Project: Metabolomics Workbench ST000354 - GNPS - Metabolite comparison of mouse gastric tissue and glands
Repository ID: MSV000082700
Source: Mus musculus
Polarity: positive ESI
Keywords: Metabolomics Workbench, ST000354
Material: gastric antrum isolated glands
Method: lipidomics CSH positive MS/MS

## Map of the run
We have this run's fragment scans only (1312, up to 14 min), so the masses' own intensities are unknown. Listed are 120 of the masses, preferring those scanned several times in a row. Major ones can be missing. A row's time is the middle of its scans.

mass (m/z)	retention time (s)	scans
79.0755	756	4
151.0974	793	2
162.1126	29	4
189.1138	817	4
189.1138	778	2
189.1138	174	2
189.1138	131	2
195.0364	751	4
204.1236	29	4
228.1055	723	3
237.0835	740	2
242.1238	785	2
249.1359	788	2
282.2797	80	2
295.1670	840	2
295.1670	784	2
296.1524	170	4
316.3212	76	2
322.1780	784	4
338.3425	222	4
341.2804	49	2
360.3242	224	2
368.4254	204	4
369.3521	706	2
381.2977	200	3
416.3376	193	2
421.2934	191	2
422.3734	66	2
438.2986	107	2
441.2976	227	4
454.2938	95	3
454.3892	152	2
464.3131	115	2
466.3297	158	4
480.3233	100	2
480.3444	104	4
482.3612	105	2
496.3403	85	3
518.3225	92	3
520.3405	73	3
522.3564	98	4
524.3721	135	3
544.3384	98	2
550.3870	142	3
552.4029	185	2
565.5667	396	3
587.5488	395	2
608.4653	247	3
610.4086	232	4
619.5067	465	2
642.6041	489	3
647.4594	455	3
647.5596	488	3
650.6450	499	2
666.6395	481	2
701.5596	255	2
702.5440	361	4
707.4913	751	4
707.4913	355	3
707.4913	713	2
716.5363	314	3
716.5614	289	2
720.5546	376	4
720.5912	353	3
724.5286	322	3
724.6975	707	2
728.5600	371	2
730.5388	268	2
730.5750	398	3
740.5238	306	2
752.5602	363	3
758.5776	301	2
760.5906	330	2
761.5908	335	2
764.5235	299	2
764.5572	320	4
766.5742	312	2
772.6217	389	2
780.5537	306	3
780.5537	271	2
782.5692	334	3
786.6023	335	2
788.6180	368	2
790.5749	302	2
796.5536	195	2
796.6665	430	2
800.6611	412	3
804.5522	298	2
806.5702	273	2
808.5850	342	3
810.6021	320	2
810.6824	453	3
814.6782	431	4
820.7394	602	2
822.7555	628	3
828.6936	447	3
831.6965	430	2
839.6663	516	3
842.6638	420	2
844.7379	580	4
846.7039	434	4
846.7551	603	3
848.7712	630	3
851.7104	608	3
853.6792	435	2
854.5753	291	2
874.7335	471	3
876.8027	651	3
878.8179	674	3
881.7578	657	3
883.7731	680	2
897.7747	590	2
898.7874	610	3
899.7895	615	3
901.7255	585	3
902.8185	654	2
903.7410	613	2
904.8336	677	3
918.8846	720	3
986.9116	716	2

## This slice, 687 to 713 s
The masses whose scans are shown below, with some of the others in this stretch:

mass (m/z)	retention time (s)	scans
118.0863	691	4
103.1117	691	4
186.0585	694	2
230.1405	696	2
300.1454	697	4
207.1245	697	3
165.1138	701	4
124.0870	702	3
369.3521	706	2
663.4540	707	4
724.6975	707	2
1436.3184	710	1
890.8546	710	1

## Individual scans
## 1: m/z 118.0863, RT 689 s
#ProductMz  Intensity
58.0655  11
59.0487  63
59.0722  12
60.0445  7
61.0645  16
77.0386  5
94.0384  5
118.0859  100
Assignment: The ion is C5H12NO2+. (p = 1.00).
Ranked candidates for C5H12NO2 [M]+: methoxycarbonyl(trimethyl)azanium, COC(=O)[N+](C)(C)C, p=25%; C[N+](C)(C)COC=O (in silico), p=4%; something else, p=71%
Assigned peaks: 58.0655: C3H8N+ loss of C2H4O2; 59.0487: C3H7O+ loss of C2H5NO; 60.0445: C2H6NO+ loss of C3H6O; 61.0645: C3H9O+ loss of C2H3NO; 118.0859: C5H12NO2+ precursor

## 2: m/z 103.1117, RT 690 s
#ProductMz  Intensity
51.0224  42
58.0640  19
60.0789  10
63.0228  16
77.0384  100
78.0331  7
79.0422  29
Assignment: Tentative composition C6H15O+. This scan alone may not settle the call. Much of the strong signal is not assigned to this ion.

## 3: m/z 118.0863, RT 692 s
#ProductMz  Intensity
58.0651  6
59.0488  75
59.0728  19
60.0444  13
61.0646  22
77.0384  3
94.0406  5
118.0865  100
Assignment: The ion is C5H12NO2+. (p = 1.00).
Ranked candidates for C5H12NO2 [M]+: methoxycarbonyl(trimethyl)azanium, COC(=O)[N+](C)(C)C, p=25%; C[N+](C)(C)COC=O (in silico), p=4%; something else, p=71%
Assigned peaks: 58.0651: C3H8N+ loss of C2H4O2; 59.0488: C3H7O+ loss of C2H5NO; 60.0444: C2H6NO+ loss of C3H6O; 61.0646: C3H9O+ loss of C2H3NO; 118.0865: C5H12NO2+ precursor

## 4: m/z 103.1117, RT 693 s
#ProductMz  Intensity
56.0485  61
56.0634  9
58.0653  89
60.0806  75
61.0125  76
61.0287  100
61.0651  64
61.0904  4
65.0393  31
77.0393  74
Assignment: Likely formula C6H14O ([M+H]+, ion C6H15O+). Much of the strong signal is not assigned to this ion.

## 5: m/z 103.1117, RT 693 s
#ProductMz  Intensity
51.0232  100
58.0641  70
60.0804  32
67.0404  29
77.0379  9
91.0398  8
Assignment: Tentative composition C6H15O+. This scan alone may not settle the call. Much of the strong signal is not assigned to this ion.

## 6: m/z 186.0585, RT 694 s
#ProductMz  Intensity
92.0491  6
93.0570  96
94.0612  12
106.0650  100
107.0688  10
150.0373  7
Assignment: Likely formula C8H11NO2S ([M+H]+, ion C8H12NO2S+). (p = 0.99). Likely class: Pyridines and derivatives.
Assigned peaks: 92.0491: C6H6N+ loss of C2H6O2S; 93.0570: C6H7N+•; 106.0650: C7H8N+ loss of CH4O2S; 150.0373: C8H8NS+ loss of 2 H2O

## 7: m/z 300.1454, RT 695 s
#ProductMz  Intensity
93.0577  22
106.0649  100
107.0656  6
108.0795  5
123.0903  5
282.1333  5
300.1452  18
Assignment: Tentative composition C14H22NO6+. The call may need more than this one scan. (p = 0.53).
Assigned peaks: 93.0577: C6H7N+•; 106.0649: C7H8N+; 282.1333: C14H20NO5+ loss of H2O; 300.1452: C14H22NO6+ precursor

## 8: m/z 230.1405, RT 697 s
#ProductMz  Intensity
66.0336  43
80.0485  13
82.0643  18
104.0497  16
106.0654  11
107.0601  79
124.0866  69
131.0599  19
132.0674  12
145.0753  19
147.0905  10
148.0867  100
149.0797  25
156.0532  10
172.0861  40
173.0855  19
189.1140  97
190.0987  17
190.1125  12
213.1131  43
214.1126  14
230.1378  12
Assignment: Tentative composition C12H16N5+. (p = 0.78).
Assigned peaks: 66.0336: C4H4N+; 80.0485: C5H6N+; 82.0643: C5H8N+; 104.0497: C7H6N+; 106.0654: C7H8N+; 107.0601: C6H7N2+; 124.0866: C6H10N3+; 131.0599: C8H7N2+ loss of C4H9N3; 132.0674: C8H8N2+•; 145.0753: C9H9N2+ loss of C3H7N3; 148.0867: C8H10N3+ loss of C4H6N2; 172.0861: C10H10N3+ loss of C2H6N2; 189.1140: C10H13N4+ loss of C2H3N; 213.1131: C12H13N4+ loss of NH3; 230.1378: C12H16N5+ precursor

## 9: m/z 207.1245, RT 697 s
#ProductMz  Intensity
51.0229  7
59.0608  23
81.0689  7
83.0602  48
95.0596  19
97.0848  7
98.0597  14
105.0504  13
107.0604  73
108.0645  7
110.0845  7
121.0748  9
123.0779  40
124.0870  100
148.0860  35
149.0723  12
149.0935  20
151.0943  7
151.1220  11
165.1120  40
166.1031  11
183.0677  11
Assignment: Tentative composition C10H15N4O+. (p = 0.56).
Assigned peaks: 51.0229: C4H3+; 59.0608: C2H7N2+; 81.0689: C6H9+; 83.0602: C4H7N2+; 95.0596: C5H7N2+; 98.0597: C5H8NO+; 107.0604: C6H7N2+; 124.0870: C6H10N3+ loss of C4H5NO; 148.0860: C8H10N3+ loss of C2H5NO; 151.1220: C9H15N2+ loss of CN2O

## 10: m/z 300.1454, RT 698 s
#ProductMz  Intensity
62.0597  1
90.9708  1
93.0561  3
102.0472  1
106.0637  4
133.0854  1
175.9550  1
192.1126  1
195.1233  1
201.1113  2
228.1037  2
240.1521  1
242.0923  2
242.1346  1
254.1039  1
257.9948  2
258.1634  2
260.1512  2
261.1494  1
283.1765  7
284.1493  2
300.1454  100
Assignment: Mass differences fit C2H6O to 254.1039. Low-mass fragments fit 133.0854 C6H13O3+, 62.0597 C2H8NO+. Commonly read as 133.0854 (polyethylene glycol unit), though other structures fit.

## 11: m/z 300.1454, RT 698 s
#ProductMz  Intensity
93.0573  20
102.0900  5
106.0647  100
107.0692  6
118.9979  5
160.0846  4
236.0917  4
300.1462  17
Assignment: Low-mass fragments fit 106.0647 C7H8N+. Formula candidates: C14H22NO6+, score 0.17.

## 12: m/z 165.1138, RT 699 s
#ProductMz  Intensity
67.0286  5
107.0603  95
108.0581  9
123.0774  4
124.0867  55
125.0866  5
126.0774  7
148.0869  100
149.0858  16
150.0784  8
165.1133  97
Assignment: The ion is C8H13N4+. (p = 1.00).
Assigned peaks: 67.0286: C3H3N2+ loss of C5H10N2; 107.0603: C6H7N2+ loss of C2H6N2; 124.0867: C6H10N3+ loss of C2H3N; 148.0869: C8H10N3+ loss of NH3; 165.1133: C8H13N4+ precursor

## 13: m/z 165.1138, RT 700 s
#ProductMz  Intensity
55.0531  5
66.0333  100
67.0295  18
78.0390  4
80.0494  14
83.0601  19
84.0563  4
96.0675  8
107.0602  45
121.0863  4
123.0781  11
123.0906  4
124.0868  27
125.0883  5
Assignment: Likely formula C8H12N4 ([M+H]+, ion C8H13N4+). (p = 0.85).
Assigned peaks: 66.0333: C4H4N+ loss of C4H9N3; 67.0295: C3H3N2+ loss of C5H10N2; 80.0494: C5H6N+ loss of C3H7N3; 83.0601: C4H7N2+ loss of C4H6N2; 84.0563: C3H6N3+ loss of C5H7N; 107.0602: C6H7N2+ loss of C2H6N2; 123.0781: C6H9N3+•; 123.0906: C7H11N2+ loss of CH2N2; 124.0868: C6H10N3+ loss of C2H3N

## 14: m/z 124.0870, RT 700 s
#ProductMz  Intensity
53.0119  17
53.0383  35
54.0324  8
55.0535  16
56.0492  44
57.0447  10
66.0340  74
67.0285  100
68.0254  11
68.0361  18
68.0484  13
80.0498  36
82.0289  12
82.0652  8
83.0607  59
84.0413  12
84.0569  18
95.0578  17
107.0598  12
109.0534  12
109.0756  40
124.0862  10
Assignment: The ion is C6H10N3+. (p = 1.00). Likely class: Diazines.
Assigned peaks: 53.0383: C4H5+ loss of C2H5N3; 55.0535: C4H7+ loss of C2H3N3; 56.0492: C3H6N+ loss of C3H4N2; 57.0447: C2H5N2+ loss of C4H5N; 66.0340: C4H4N+ loss of C2H6N2; 67.0285: C3H3N2+ loss of C3H7N; 80.0498: C5H6N+ loss of CH4N2; 82.0652: C5H8N+ loss of CH2N2; 83.0607: C4H7N2+ loss of C2H3N; 107.0598: C6H7N2+ loss of NH3; 124.0862: C6H10N3+ precursor

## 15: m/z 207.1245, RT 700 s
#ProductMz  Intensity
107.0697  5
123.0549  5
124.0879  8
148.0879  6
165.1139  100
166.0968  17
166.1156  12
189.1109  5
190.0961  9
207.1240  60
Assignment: Likely formula C10H14N4O ([M+H]+, ion C10H15N4O+). (p = 0.81).
Assigned peaks: 123.0549: C6H7N2O+ loss of C4H8N2; 165.1139: C8H13N4+ loss of C2H2O; 166.0968: C8H12N3O+ loss of C2H3N; 207.1240: C10H15N4O+ precursor

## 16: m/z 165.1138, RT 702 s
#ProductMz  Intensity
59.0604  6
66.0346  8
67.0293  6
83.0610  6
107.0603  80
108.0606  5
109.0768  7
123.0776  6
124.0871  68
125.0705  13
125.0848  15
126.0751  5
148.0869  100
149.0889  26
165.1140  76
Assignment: The ion is C8H13N4+. (p = 1.00).
Assigned peaks: 59.0604: C2H7N2+; 66.0346: C4H4N+ loss of C4H9N3; 67.0293: C3H3N2+ loss of C5H10N2; 83.0610: C4H7N2+ loss of C4H6N2; 107.0603: C6H7N2+ loss of C2H6N2; 109.0768: C6H9N2+ loss of C2H4N2; 124.0871: C6H10N3+ loss of C2H3N; 148.0869: C8H10N3+ loss of NH3; 165.1140: C8H13N4+ precursor

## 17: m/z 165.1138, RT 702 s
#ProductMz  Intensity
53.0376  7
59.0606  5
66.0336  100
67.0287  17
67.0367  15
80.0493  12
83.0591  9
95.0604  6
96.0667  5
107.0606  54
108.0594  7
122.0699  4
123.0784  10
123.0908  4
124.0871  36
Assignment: The ion is C8H13N4+. (p = 1.00).
Assigned peaks: 53.0376: C4H5+; 59.0606: C2H7N2+; 66.0336: C4H4N+ loss of C4H9N3; 67.0287: C3H3N2+ loss of C5H10N2; 80.0493: C5H6N+ loss of C3H7N3; 95.0604: C5H7N2+ loss of C3H6N2; 107.0606: C6H7N2+ loss of C2H6N2; 123.0908: C7H11N2+ loss of CH2N2; 124.0871: C6H10N3+ loss of C2H3N

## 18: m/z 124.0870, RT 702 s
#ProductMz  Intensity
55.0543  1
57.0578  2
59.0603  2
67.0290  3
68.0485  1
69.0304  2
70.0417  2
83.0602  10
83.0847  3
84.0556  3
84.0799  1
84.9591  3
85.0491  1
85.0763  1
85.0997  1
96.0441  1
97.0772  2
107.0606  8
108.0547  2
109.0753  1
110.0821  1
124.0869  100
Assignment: The ion is C6H10N3+. (p = 0.99).
Assigned peaks: 55.0543: C4H7+ loss of C2H3N3; 59.0603: C2H7N2+ loss of C4H3N; 67.0290: C3H3N2+ loss of C3H7N; 68.0485: C4H6N+ loss of C2H4N2; 83.0602: C4H7N2+ loss of C2H3N; 84.0556: C3H6N3+ loss of C3H4; 84.0799: C5H10N+ loss of CN2; 85.0763: C4H9N2+ loss of C2HN; 107.0606: C6H7N2+ loss of NH3; 108.0547: C5H6N3+ loss of CH4; 124.0869: C6H10N3+ precursor

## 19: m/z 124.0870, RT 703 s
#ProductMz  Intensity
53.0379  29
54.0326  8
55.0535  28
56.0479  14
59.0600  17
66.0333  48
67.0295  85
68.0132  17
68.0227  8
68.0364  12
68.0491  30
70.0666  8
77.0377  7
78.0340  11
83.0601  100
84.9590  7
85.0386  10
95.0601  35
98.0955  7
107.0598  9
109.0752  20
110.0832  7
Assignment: The ion is C6H10N3+. (p = 1.00). Likely class: Diazines.
Assigned peaks: 53.0379: C4H5+ loss of C2H5N3; 55.0535: C4H7+ loss of C2H3N3; 59.0600: C2H7N2+ loss of C4H3N; 66.0333: C4H4N+ loss of C2H6N2; 67.0295: C3H3N2+ loss of C3H7N; 68.0491: C4H6N+ loss of C2H4N2; 78.0340: C5H4N+ loss of CH6N2; 83.0601: C4H7N2+ loss of C2H3N; 95.0601: C5H7N2+ loss of CH3N; 107.0598: C6H7N2+ loss of NH3

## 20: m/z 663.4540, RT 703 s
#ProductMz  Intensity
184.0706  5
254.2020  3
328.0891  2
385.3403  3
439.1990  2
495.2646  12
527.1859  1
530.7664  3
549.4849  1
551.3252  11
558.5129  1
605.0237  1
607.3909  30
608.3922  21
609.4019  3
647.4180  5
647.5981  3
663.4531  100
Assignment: Tentative composition C42H64O4P+. Another ion of the same compound would help confirm this.

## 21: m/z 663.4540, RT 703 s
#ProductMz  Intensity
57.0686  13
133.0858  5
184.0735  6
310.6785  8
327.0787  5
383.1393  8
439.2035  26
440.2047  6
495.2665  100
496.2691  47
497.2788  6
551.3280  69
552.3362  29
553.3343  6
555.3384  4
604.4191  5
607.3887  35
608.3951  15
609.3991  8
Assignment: Neutral formula C42H63O4P ([M+H]+); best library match Tris(2,4-di-tert-butylphenyl)phosphate, SMILES CC(C)(C)c1ccc(OP(=O)(Oc2ccc(C(C)(C)C)cc2C(C)(C)C)Oc2ccc(C(C)(C)C)cc2C(C)(C)C)c(C(C)(C)C)c1.
Assigned peaks: 327.0787: C18H16O4P+; 383.1393: C22H24O4P+; 439.2035: C26H32O4P+; 495.2665: C30H40O4P+; 551.3280: C34H48O4P+; 552.3362: C34H49O4P+•; 607.3887: C38H56O4P+ loss of C4H8

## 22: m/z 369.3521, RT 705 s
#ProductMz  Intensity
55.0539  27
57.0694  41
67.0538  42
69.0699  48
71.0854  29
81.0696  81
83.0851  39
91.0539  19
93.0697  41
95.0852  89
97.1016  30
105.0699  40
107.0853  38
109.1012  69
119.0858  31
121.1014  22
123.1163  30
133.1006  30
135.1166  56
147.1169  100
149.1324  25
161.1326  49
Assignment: The ion is C27H45+. (p = 1.00). Likely class: Steroids and steroid derivatives.
Assigned peaks: 55.0539: C4H7+; 57.0694: C4H9+; 67.0538: C5H7+; 69.0699: C5H9+; 71.0854: C5H11+; 81.0696: C6H9+; 83.0851: C6H11+; 91.0539: C7H7+; 93.0697: C7H9+; 95.0852: C7H11+; 97.1016: C7H13+; 105.0699: C8H9+; 107.0853: C8H11+; 109.1012: C8H13+; 119.0858: C9H11+; 121.1014: C9H13+; 123.1163: C9H15+; 133.1006: C10H13+; 135.1166: C10H15+; 147.1169: C11H15+; 149.1324: C11H17+; 161.1326: C12H17+

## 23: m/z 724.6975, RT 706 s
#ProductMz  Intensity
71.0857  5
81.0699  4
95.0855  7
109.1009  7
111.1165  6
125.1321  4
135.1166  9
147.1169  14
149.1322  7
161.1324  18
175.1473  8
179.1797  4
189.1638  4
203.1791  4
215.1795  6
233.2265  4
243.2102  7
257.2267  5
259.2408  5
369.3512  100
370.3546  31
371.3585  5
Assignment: Lipid: CE 22:1 (C49H86O2, [M+NH4]+).
Assigned peaks: 71.0857: C5H11+; 81.0699: C6H9+; 95.0855: C7H11+; 109.1009: C8H13+; 111.1165: C8H15+; 125.1321: C9H17+; 135.1166: C10H15+; 147.1169: C11H15+; 149.1322: C11H17+; 161.1324: C12H17+; 175.1473: C13H19+; 179.1797: C13H23+; 189.1638: C14H21+; 203.1791: C15H23+; 215.1795: C16H23+; 233.2265: C17H29+; 243.2102: C18H27+; 257.2267: C19H29+; 369.3512: C27H45+

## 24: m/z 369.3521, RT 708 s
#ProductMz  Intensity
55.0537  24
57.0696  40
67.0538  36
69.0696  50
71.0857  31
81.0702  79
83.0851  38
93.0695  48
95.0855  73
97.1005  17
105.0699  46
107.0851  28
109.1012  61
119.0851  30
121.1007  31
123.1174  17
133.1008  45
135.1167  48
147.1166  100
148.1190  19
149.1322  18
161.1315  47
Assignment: The ion is C27H45+. (p = 1.00).
Assigned peaks: 55.0537: C4H7+; 57.0696: C4H9+; 67.0538: C5H7+; 69.0696: C5H9+; 71.0857: C5H11+; 81.0702: C6H9+; 83.0851: C6H11+; 93.0695: C7H9+; 95.0855: C7H11+; 97.1005: C7H13+; 105.0699: C8H9+; 107.0851: C8H11+; 109.1012: C8H13+; 119.0851: C9H11+; 121.1007: C9H13+; 123.1174: C9H15+; 133.1008: C10H13+; 135.1167: C10H15+; 147.1166: C11H15+; 149.1322: C11H17+; 161.1315: C12H17+

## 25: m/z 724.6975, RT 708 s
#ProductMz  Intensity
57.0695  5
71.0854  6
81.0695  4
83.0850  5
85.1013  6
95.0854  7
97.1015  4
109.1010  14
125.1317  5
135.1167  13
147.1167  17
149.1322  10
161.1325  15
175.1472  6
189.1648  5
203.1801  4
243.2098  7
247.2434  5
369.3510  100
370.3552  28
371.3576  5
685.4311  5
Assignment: Lipid: CE 22:1 (C49H86O2, [M+NH4]+).
Assigned peaks: 57.0695: C4H9+; 71.0854: C5H11+; 81.0695: C6H9+; 83.0850: C6H11+; 85.1013: C6H13+; 95.0854: C7H11+; 97.1015: C7H13+; 109.1010: C8H13+; 125.1317: C9H17+; 135.1167: C10H15+; 147.1167: C11H15+; 149.1322: C11H17+; 161.1325: C12H17+; 175.1472: C13H19+; 203.1801: C15H23+; 243.2098: C18H27+; 369.3510: C27H45+

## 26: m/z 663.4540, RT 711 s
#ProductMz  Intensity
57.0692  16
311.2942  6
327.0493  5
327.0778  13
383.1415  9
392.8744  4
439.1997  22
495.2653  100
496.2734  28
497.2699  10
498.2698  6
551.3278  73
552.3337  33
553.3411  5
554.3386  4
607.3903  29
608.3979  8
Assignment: [M+H]+, C42H63O4P, CC(C)(C)c1ccc(OP(=O)(Oc2ccc(C(C)(C)C)cc2C(C)(C)C)Oc2ccc(C(C)(C)C)cc2C(C)(C)C)c(C(C)(C)C)c1, Tris(2,4-di-tert-butylphenyl)phosphate [level 2]. Belongs to Organic acids and derivatives / Organic phosphoric acids and derivatives.
Assigned peaks: 327.0778: C18H16O4P+; 383.1415: C22H24O4P+; 495.2653: C30H40O4P+; 496.2734: C30H41O4P+•; 551.3278: C34H48O4P+; 607.3903: C38H56O4P+ loss of C4H8

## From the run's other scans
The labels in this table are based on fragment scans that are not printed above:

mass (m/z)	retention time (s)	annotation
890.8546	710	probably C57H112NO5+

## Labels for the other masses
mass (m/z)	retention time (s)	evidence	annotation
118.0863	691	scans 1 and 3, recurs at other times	C5H12NO2+ (perhaps background, or a peak's tail)
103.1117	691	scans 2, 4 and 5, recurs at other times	probably C6H14O [M+H]+ (the spectrum may be mixed) (perhaps background, or a peak's tail)
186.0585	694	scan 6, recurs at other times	probably C8H11NO2S [M+H]+ (perhaps background, or a peak's tail)
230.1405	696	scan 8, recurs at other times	tentatively C12H16N5+ (perhaps background, or a peak's tail)
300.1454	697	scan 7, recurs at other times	tentatively C14H22NO6+ (perhaps background, or a peak's tail)
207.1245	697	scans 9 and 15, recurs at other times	probably C10H14N4O [M+H]+ (perhaps background, or a peak's tail)
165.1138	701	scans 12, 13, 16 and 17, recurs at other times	probably C8H12N4 [M+H]+ (perhaps background, or a peak's tail)
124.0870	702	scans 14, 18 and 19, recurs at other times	C6H10N3+ (perhaps background, or a peak's tail)
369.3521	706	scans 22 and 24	C27H45+
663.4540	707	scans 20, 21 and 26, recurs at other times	putatively Tris(2,4-di-tert-butylphenyl)phosphate, C42H63O4P [M+H]+, usually a lab contaminant (perhaps background, or a peak's tail)
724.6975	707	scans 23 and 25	CE 22:1, C49H86O2 [M+NH4]+
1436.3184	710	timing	probably [2M+Na]+ of the molecule that gives 724.6975 (CE 22:1)

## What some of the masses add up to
- At 707 s, 2 masses probably come from one molecule, CE 22:1 (C49H86O2): 724.6975 [M+NH4]+ and 1436.3184 [2M+Na]+.